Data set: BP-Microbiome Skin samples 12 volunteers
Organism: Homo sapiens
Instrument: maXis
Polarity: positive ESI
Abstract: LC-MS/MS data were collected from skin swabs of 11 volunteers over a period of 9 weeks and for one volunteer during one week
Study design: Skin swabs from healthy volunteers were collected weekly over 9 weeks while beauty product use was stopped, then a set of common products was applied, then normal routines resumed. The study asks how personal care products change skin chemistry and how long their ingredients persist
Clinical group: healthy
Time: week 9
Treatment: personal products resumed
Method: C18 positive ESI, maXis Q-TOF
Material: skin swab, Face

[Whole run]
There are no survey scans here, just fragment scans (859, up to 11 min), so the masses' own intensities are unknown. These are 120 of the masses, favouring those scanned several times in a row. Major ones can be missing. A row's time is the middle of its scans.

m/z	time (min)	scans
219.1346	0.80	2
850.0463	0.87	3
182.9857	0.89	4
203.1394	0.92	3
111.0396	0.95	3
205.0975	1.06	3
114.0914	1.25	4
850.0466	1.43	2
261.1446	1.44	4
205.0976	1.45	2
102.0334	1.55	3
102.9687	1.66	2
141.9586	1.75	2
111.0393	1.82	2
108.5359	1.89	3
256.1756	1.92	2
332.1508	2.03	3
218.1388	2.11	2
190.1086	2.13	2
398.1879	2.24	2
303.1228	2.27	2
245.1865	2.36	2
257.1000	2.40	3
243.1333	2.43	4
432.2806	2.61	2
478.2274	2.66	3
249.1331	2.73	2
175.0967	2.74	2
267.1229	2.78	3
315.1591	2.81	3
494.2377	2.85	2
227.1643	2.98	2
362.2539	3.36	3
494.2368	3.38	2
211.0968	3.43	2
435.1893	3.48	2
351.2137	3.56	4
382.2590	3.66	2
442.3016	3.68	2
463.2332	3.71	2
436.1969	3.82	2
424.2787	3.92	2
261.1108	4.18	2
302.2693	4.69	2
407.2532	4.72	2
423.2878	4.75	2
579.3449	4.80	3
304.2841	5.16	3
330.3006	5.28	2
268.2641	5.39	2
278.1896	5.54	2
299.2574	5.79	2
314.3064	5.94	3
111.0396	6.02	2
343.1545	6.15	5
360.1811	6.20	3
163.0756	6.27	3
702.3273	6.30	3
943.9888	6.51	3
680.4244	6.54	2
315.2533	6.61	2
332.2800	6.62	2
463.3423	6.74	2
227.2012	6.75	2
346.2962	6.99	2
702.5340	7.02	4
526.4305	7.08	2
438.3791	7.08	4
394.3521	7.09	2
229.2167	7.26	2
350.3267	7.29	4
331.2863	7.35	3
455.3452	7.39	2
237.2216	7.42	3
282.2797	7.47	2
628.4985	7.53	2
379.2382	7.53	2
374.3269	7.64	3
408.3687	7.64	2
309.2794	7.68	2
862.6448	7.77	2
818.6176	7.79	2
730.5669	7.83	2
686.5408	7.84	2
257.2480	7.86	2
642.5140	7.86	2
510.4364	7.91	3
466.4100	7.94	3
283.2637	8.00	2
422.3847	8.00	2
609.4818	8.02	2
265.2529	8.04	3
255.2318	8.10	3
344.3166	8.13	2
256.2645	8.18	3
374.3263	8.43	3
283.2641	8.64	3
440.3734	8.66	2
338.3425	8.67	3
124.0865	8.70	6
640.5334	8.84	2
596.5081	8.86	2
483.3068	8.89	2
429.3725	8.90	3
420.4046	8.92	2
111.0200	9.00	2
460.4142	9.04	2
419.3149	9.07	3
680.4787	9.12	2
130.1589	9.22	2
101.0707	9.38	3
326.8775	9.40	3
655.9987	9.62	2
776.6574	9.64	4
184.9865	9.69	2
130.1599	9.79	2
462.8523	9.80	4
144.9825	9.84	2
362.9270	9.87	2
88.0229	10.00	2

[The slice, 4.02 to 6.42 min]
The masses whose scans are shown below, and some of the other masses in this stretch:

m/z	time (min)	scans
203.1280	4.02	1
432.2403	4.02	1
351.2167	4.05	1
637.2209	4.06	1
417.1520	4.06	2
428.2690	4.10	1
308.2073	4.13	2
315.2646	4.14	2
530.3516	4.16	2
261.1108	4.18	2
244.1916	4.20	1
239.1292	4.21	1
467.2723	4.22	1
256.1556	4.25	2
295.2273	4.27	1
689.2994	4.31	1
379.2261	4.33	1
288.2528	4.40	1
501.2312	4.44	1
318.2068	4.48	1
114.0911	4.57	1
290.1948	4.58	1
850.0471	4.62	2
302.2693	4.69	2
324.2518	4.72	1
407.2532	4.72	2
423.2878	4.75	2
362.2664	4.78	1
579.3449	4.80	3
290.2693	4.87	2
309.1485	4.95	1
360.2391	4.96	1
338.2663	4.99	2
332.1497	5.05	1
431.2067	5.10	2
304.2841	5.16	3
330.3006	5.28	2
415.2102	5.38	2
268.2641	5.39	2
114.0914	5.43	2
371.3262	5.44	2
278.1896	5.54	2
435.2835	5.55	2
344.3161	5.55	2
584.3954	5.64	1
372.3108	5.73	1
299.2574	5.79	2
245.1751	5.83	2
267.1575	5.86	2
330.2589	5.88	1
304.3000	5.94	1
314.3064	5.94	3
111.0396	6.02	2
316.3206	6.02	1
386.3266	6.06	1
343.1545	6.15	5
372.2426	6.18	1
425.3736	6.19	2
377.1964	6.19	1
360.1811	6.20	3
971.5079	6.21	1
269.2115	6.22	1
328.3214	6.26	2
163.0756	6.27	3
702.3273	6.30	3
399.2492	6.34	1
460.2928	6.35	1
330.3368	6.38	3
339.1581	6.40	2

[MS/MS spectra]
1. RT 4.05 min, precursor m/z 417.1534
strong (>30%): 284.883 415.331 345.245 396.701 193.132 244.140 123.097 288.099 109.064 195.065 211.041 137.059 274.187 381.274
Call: Tentative composition C22H25O8+. The call may need more than this one scan. Much of the strong signal is not assigned to this ion.

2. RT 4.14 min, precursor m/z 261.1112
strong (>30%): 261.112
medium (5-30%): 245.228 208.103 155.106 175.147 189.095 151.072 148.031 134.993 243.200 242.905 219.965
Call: Tentative composition C13H18NaO4+. A better scan would help confirm this.

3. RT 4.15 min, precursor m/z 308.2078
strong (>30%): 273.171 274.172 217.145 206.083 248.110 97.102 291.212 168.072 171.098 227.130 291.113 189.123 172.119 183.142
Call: Tentative composition C14H30NO6+. A better scan would help confirm this. Much of the strong signal is not assigned to this ion.

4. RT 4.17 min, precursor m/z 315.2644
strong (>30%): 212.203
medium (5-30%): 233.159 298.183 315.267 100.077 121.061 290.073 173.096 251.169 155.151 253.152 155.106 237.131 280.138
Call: Ion formula C17H35N2O3+; adduct and structure open. A better scan would help confirm this. Much of the strong signal is not assigned to this ion.

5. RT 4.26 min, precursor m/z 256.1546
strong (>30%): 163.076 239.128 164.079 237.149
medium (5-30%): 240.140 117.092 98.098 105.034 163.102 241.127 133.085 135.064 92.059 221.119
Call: Tentative composition C13H22NO4+. A better scan would help confirm this.
Fragment ions: 239.128 C13H19O4+ (loss of NH3) | 163.076 C10H11O2+ | 135.064 C5H11O4+ | 133.085 C6H13O3+ | 117.092 C6H13O2+ | 105.034 C7H5O+

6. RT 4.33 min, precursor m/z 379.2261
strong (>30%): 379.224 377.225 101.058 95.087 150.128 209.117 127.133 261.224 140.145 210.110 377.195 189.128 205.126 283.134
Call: Fragments with one fitting formula: 150.128 C10H16N+.

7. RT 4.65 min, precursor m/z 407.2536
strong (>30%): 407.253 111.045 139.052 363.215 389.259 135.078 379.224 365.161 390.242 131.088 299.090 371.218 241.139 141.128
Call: Precursor loses C2H4 to 379.224. Fragments with one fitting formula: 141.128 C9H17O+, 111.045 C6H7O2+.

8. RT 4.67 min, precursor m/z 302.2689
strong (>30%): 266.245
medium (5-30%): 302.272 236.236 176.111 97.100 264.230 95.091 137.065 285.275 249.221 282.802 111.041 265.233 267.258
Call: Tentative composition C17H36NO3+.
Fragment ions: 302.272 C17H36NO3+ (precursor) | 266.245 C17H32NO+ (loss of 2 H2O) | 249.221 C17H29O+ (loss of 2 H2O + NH3) | 236.236 C16H30N+ | 97.100 C7H13+

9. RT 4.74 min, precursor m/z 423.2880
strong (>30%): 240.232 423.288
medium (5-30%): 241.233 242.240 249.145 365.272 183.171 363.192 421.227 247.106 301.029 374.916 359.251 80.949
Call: Likely CCCCCCCCCCCC(=O)NCCC[N+](C)(C)CC(O)CS(=O)(=O)[O-] or a close isomer (C20H42N2O5S, [M+H]+).
Fragment ions: 423.288 C20H43N2O5S+ (precursor) | 365.272 C19H41O4S+ (loss of CH2N2O) | 359.251 C18H35N2O5+ | 249.145 C10H21N2O5+ | 240.232 C15H30NO+

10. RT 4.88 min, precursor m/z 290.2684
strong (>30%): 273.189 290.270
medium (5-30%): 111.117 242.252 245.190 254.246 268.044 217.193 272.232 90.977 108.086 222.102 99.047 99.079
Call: Tentative composition C16H36NO3+. A better scan would help confirm this. Much of the strong signal is not assigned to this ion.

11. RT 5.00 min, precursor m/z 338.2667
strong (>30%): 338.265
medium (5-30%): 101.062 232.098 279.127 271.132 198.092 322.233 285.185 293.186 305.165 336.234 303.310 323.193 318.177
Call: Tentative composition C18H37NNaO3+. Another ion of the same compound would help confirm this.

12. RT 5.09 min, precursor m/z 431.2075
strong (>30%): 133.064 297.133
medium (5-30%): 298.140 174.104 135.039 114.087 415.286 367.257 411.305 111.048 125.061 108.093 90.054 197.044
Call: Ion formula C24H31O7+; adduct and structure open. A better scan would help confirm this.

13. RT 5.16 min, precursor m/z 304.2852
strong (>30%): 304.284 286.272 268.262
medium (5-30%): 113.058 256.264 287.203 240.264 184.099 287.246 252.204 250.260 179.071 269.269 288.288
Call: Tentative composition C17H38NO3+.

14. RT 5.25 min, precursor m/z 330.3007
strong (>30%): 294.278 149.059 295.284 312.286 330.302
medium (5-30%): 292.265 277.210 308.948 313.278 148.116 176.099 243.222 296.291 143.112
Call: Tentative composition C19H40NO3+. Much of the strong signal is not assigned to this ion.

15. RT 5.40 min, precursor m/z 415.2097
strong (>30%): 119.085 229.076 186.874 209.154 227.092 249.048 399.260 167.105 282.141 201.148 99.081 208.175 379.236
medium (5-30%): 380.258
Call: Ion formula C24H31O6+; adduct and structure open. A better scan would help confirm this. Much of the strong signal is not assigned to this ion.

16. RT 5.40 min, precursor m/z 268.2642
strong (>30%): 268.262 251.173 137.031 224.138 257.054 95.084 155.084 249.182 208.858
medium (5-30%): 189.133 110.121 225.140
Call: Tentative composition C17H34NO+. A better scan would help confirm this. Much of the strong signal is not assigned to this ion.

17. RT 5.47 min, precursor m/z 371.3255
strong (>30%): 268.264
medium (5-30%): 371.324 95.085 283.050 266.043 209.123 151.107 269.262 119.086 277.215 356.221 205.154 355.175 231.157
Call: Tentative composition C21H43N2O3+. A better scan would help confirm this.

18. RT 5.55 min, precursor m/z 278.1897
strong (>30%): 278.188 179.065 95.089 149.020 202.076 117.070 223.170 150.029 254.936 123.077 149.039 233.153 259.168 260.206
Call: Ion formula C20H24N+; adduct and structure open. A better scan would help confirm this. Much of the strong signal is not assigned to this ion.

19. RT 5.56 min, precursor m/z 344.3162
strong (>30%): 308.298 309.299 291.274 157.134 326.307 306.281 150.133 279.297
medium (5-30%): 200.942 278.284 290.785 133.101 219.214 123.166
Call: Tentative composition C20H42NO3+. Much of the strong signal is not assigned to this ion.

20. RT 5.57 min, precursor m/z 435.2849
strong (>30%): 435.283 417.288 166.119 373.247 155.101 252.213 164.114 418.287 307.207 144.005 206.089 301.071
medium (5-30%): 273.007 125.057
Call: Tentative composition C24H39N2O5+. A better scan would help confirm this.

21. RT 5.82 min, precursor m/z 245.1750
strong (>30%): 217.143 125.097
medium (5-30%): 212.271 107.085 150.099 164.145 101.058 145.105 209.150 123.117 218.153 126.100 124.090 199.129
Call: Tentatively Diethyl azelate, CCOC(=O)CCCCCCCC(=O)OCC (C13H24O4, [M+H]+).
Fragment ions: 217.143 C11H21O4+ (loss of C2H4) | 125.097 C8H13O+ | 123.117 C9H15+ | 107.085 C8H11+
Ranked candidates for C13H24O4 [M+H]+: Diethyl azelate, CCOC(=O)CCCCCCCC(=O)OCC 0.57 | diethyl 2-hexylpropanedioate, CCCCCCC(C(=O)OCC)C(=O)OCC 0.03 | not listed 0.40

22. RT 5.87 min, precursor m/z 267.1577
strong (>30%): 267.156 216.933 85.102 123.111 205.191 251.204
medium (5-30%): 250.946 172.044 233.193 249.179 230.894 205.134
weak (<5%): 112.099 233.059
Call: Appears at about the same time as scan 21, and the two masses fit one molecule, C13H24O4, as [M+H]+ there and [M+Na]+ here. The ion is then C13H24NaO4+.

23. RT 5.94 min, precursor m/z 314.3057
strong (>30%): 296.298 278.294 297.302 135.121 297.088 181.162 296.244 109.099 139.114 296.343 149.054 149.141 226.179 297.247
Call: Tentative composition C19H40NO2+. Much of the strong signal is not assigned to this ion.

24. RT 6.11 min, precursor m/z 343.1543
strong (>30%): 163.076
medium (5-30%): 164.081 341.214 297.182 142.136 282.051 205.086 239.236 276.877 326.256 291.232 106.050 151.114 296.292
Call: [M+H]+ of C20H22O5, probably Di(propylene glycol) dibenzoate, CC(COCC(C)OC(=O)c1ccccc1)OC(=O)c1ccccc1.
Fragment ions: 205.086 C12H13O3+ | 163.076 C10H11O2+ (*CC(C)OC(=O)c1ccccc1)
Ranked candidates for C20H22O5 [M+H]+: Di(propylene glycol) dibenzoate, CC(COCC(C)OC(=O)c1ccccc1)OC(=O)c1ccccc1 0.80 | 2-(2-benzoyloxypropoxy)propyl benzoate, CC(COC(=O)c1ccccc1)OCC(C)OC(=O)c1ccccc1 0.04 | not listed 0.16

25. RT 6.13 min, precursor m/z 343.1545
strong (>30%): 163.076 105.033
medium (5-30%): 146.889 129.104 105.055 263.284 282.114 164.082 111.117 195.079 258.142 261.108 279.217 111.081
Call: Tentatively Di(propylene glycol) dibenzoate, CC(COCC(C)OC(=O)c1ccccc1)OC(=O)c1ccccc1 (C20H22O5, [M+H]+). Likely class: Benzene and substituted derivatives.
Fragment ions: 195.079 C14H11O+ | 163.076 C10H11O2+ | 111.117 C8H15+ | 111.081 C7H11O+ | 105.055 C4H9O3+ | 105.033 C7H5O+
Ranked candidates for C20H22O5 [M+H]+: Di(propylene glycol) dibenzoate, CC(COCC(C)OC(=O)c1ccccc1)OC(=O)c1ccccc1 0.51 | 2-(2-benzoyloxypropoxy)propyl benzoate, CC(COC(=O)c1ccccc1)OCC(C)OC(=O)c1ccccc1 0.08 | 3-(3-benzoyloxypropoxy)propyl benzoate, O=C(OCCCOCCCOC(=O)c1ccccc1)c1ccccc1 0.08 | not listed 0.33

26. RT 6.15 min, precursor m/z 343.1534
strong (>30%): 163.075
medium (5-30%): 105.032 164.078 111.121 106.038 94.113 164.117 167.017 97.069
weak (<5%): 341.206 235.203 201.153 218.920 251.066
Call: Tentatively Di(propylene glycol) dibenzoate, CC(COCC(C)OC(=O)c1ccccc1)OC(=O)c1ccccc1 (C20H22O5, [M+H]+). A better scan would help confirm this.
Fragment ions: 163.075 C10H11O2+ | 105.032 C7H5O+
Ranked candidates for C20H22O5 [M+H]+: Di(propylene glycol) dibenzoate, CC(COCC(C)OC(=O)c1ccccc1)OC(=O)c1ccccc1 0.56 | 2-(2-benzoyloxypropoxy)propyl benzoate, CC(COC(=O)c1ccccc1)OCC(C)OC(=O)c1ccccc1 0.07 | 3-(3-benzoyloxypropoxy)propyl benzoate, O=C(OCCCOCCCOC(=O)c1ccccc1)c1ccccc1 0.05 | not listed 0.32

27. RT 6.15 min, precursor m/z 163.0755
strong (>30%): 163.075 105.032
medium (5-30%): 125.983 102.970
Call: Tentative composition C10H11O2+. Possibly formed in the source.
Fragment ions: 163.075 C10H11O2+ (precursor) | 105.032 C7H5O+ (loss of C3H6O)

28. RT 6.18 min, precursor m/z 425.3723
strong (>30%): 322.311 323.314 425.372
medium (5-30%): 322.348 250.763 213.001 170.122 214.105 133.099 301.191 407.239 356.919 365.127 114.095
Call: Tentative composition C25H49N2O3+.

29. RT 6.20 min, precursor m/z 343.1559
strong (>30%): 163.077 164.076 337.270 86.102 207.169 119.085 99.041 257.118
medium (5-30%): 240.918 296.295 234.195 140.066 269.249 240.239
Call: Ion formula C20H23O5+; adduct and structure open. A better scan would help confirm this. Much of the strong signal is not assigned to this ion.

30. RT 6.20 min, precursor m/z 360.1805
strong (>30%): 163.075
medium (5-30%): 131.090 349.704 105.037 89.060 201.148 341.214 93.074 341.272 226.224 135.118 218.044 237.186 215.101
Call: Appears at about the same time as scan 24, and the two masses fit one molecule, C20H22O5, as [M+H]+ there and [M+NH4]+ here. That would make the ion C20H26NO5+.

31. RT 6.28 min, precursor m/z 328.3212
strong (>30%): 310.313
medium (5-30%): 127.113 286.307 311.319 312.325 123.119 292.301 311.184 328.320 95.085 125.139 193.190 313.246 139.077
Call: Tentative composition C20H42NO2+.

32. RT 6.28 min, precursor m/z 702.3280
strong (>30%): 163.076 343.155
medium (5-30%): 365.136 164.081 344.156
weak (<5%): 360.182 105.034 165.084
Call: Ion C40H48NO10+, likely [2M+NH4]+ of C20H22O5; structure open. Another ion of the same compound would help confirm this.
Fragment ions: 365.136 C22H21O5+ | 360.182 C20H26NO5+ | 343.155 C20H23O5+ | 163.076 C10H11O2+

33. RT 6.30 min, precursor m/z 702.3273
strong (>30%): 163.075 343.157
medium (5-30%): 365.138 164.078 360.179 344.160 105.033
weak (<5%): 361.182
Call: [2M+NH4]+ of C20H22O5; a weak lead is Di(propylene glycol) dibenzoate, CC(COCC(C)OC(=O)c1ccccc1)OC(=O)c1ccccc1 or something close to it. Another ion of the same compound would help confirm this.
Fragment ions: 365.138 C22H21O5+ | 360.179 C20H26NO5+ | 163.075 C10H11O2+ | 105.033 C7H5O+

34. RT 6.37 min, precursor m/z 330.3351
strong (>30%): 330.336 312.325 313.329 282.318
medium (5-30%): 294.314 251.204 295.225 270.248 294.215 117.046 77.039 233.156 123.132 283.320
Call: Tentative composition C20H44NO2+.

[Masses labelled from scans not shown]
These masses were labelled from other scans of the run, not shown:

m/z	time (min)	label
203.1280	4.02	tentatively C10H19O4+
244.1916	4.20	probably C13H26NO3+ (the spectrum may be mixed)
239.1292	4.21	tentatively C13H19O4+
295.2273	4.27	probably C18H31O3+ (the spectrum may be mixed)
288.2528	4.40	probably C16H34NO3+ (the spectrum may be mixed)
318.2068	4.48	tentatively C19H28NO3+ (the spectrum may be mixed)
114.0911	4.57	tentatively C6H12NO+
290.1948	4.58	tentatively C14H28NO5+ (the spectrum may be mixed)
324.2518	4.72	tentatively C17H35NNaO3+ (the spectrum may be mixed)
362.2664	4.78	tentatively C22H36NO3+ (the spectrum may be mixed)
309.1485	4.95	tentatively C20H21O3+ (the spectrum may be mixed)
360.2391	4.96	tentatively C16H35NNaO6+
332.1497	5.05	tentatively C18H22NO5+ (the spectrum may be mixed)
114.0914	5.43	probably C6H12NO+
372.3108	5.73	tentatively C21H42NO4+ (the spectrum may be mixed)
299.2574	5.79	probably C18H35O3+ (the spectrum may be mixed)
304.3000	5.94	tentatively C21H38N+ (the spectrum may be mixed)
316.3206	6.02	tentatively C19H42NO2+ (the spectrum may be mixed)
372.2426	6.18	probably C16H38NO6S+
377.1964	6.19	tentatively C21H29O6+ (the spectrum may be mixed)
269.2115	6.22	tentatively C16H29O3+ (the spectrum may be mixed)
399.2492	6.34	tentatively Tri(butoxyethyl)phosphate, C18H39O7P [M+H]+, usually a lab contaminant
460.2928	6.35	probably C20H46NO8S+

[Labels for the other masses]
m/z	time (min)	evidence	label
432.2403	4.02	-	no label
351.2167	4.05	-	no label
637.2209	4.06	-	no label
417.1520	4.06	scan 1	tentatively C22H25O8+ (the spectrum may be mixed)
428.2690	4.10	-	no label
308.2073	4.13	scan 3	tentatively C14H30NO6+ (the spectrum may be mixed)
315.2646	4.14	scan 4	probably C17H35N2O3+ (the spectrum may be mixed)
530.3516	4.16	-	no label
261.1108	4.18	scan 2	tentatively C13H18NaO4+
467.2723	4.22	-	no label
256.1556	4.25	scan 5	tentatively C13H22NO4+
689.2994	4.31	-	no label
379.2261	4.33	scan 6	no label
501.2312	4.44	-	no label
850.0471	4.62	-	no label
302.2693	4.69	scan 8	tentatively C17H36NO3+
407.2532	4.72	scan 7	no label
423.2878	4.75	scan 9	likely CCCCCCCCCCCC(=O)NCCC[N+](C)(C)CC(O)CS(=O)(=O)[O-] or an isomer, C20H42N2O5S [M+H]+, usually a lab contaminant
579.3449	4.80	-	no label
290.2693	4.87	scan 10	tentatively C16H36NO3+ (the spectrum may be mixed)
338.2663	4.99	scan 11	tentatively C18H37NNaO3+
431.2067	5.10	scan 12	probably C24H31O7+
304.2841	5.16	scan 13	tentatively C17H38NO3+
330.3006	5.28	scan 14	tentatively C19H40NO3+ (the spectrum may be mixed)
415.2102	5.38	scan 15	probably C24H31O6+ (the spectrum may be mixed)
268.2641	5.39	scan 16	tentatively C17H34NO+ (the spectrum may be mixed)
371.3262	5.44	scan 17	tentatively C21H43N2O3+
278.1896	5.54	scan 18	probably C20H24N+ (the spectrum may be mixed)
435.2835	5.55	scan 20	tentatively C24H39N2O5+
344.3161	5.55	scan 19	tentatively C20H42NO3+ (the spectrum may be mixed)
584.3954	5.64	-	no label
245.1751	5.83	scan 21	tentatively Diethyl azelate, C13H24O4 [M+H]+, usually a lab contaminant
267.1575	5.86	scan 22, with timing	probably [M+Na]+ of the molecule that gives 245.1751 (tentatively Diethyl azelate), usually a lab contaminant
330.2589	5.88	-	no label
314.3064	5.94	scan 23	tentatively C19H40NO2+ (the spectrum may be mixed)
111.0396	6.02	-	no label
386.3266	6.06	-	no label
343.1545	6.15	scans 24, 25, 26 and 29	likely Di(propylene glycol) dibenzoate, C20H22O5 [M+H]+, usually a lab contaminant
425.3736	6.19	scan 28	tentatively C25H49N2O3+
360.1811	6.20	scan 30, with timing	probably [M+NH4]+ of the molecule that gives 343.1545 (likely Di(propylene glycol) dibenzoate), usually a lab contaminant
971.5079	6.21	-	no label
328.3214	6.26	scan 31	tentatively C20H42NO2+
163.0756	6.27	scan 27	tentatively C10H11O2+
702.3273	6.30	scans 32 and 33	tentatively Di(propylene glycol) dibenzoate or an isomer, C20H22O5 [2M+NH4]+, usually a lab contaminant
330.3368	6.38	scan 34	tentatively C20H44NO2+
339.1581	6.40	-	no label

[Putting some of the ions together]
- At 5.83 min, 2 masses probably come from one molecule, tentatively Diethyl azelate (C13H24O4), usually a lab contaminant: 245.1751 [M+H]+ and 267.1575 [M+Na]+.
- At 6.15 min, 2 masses probably come from one molecule, likely Di(propylene glycol) dibenzoate (C20H22O5), usually a lab contaminant: 343.1545 [M+H]+ and 360.1811 [M+NH4]+.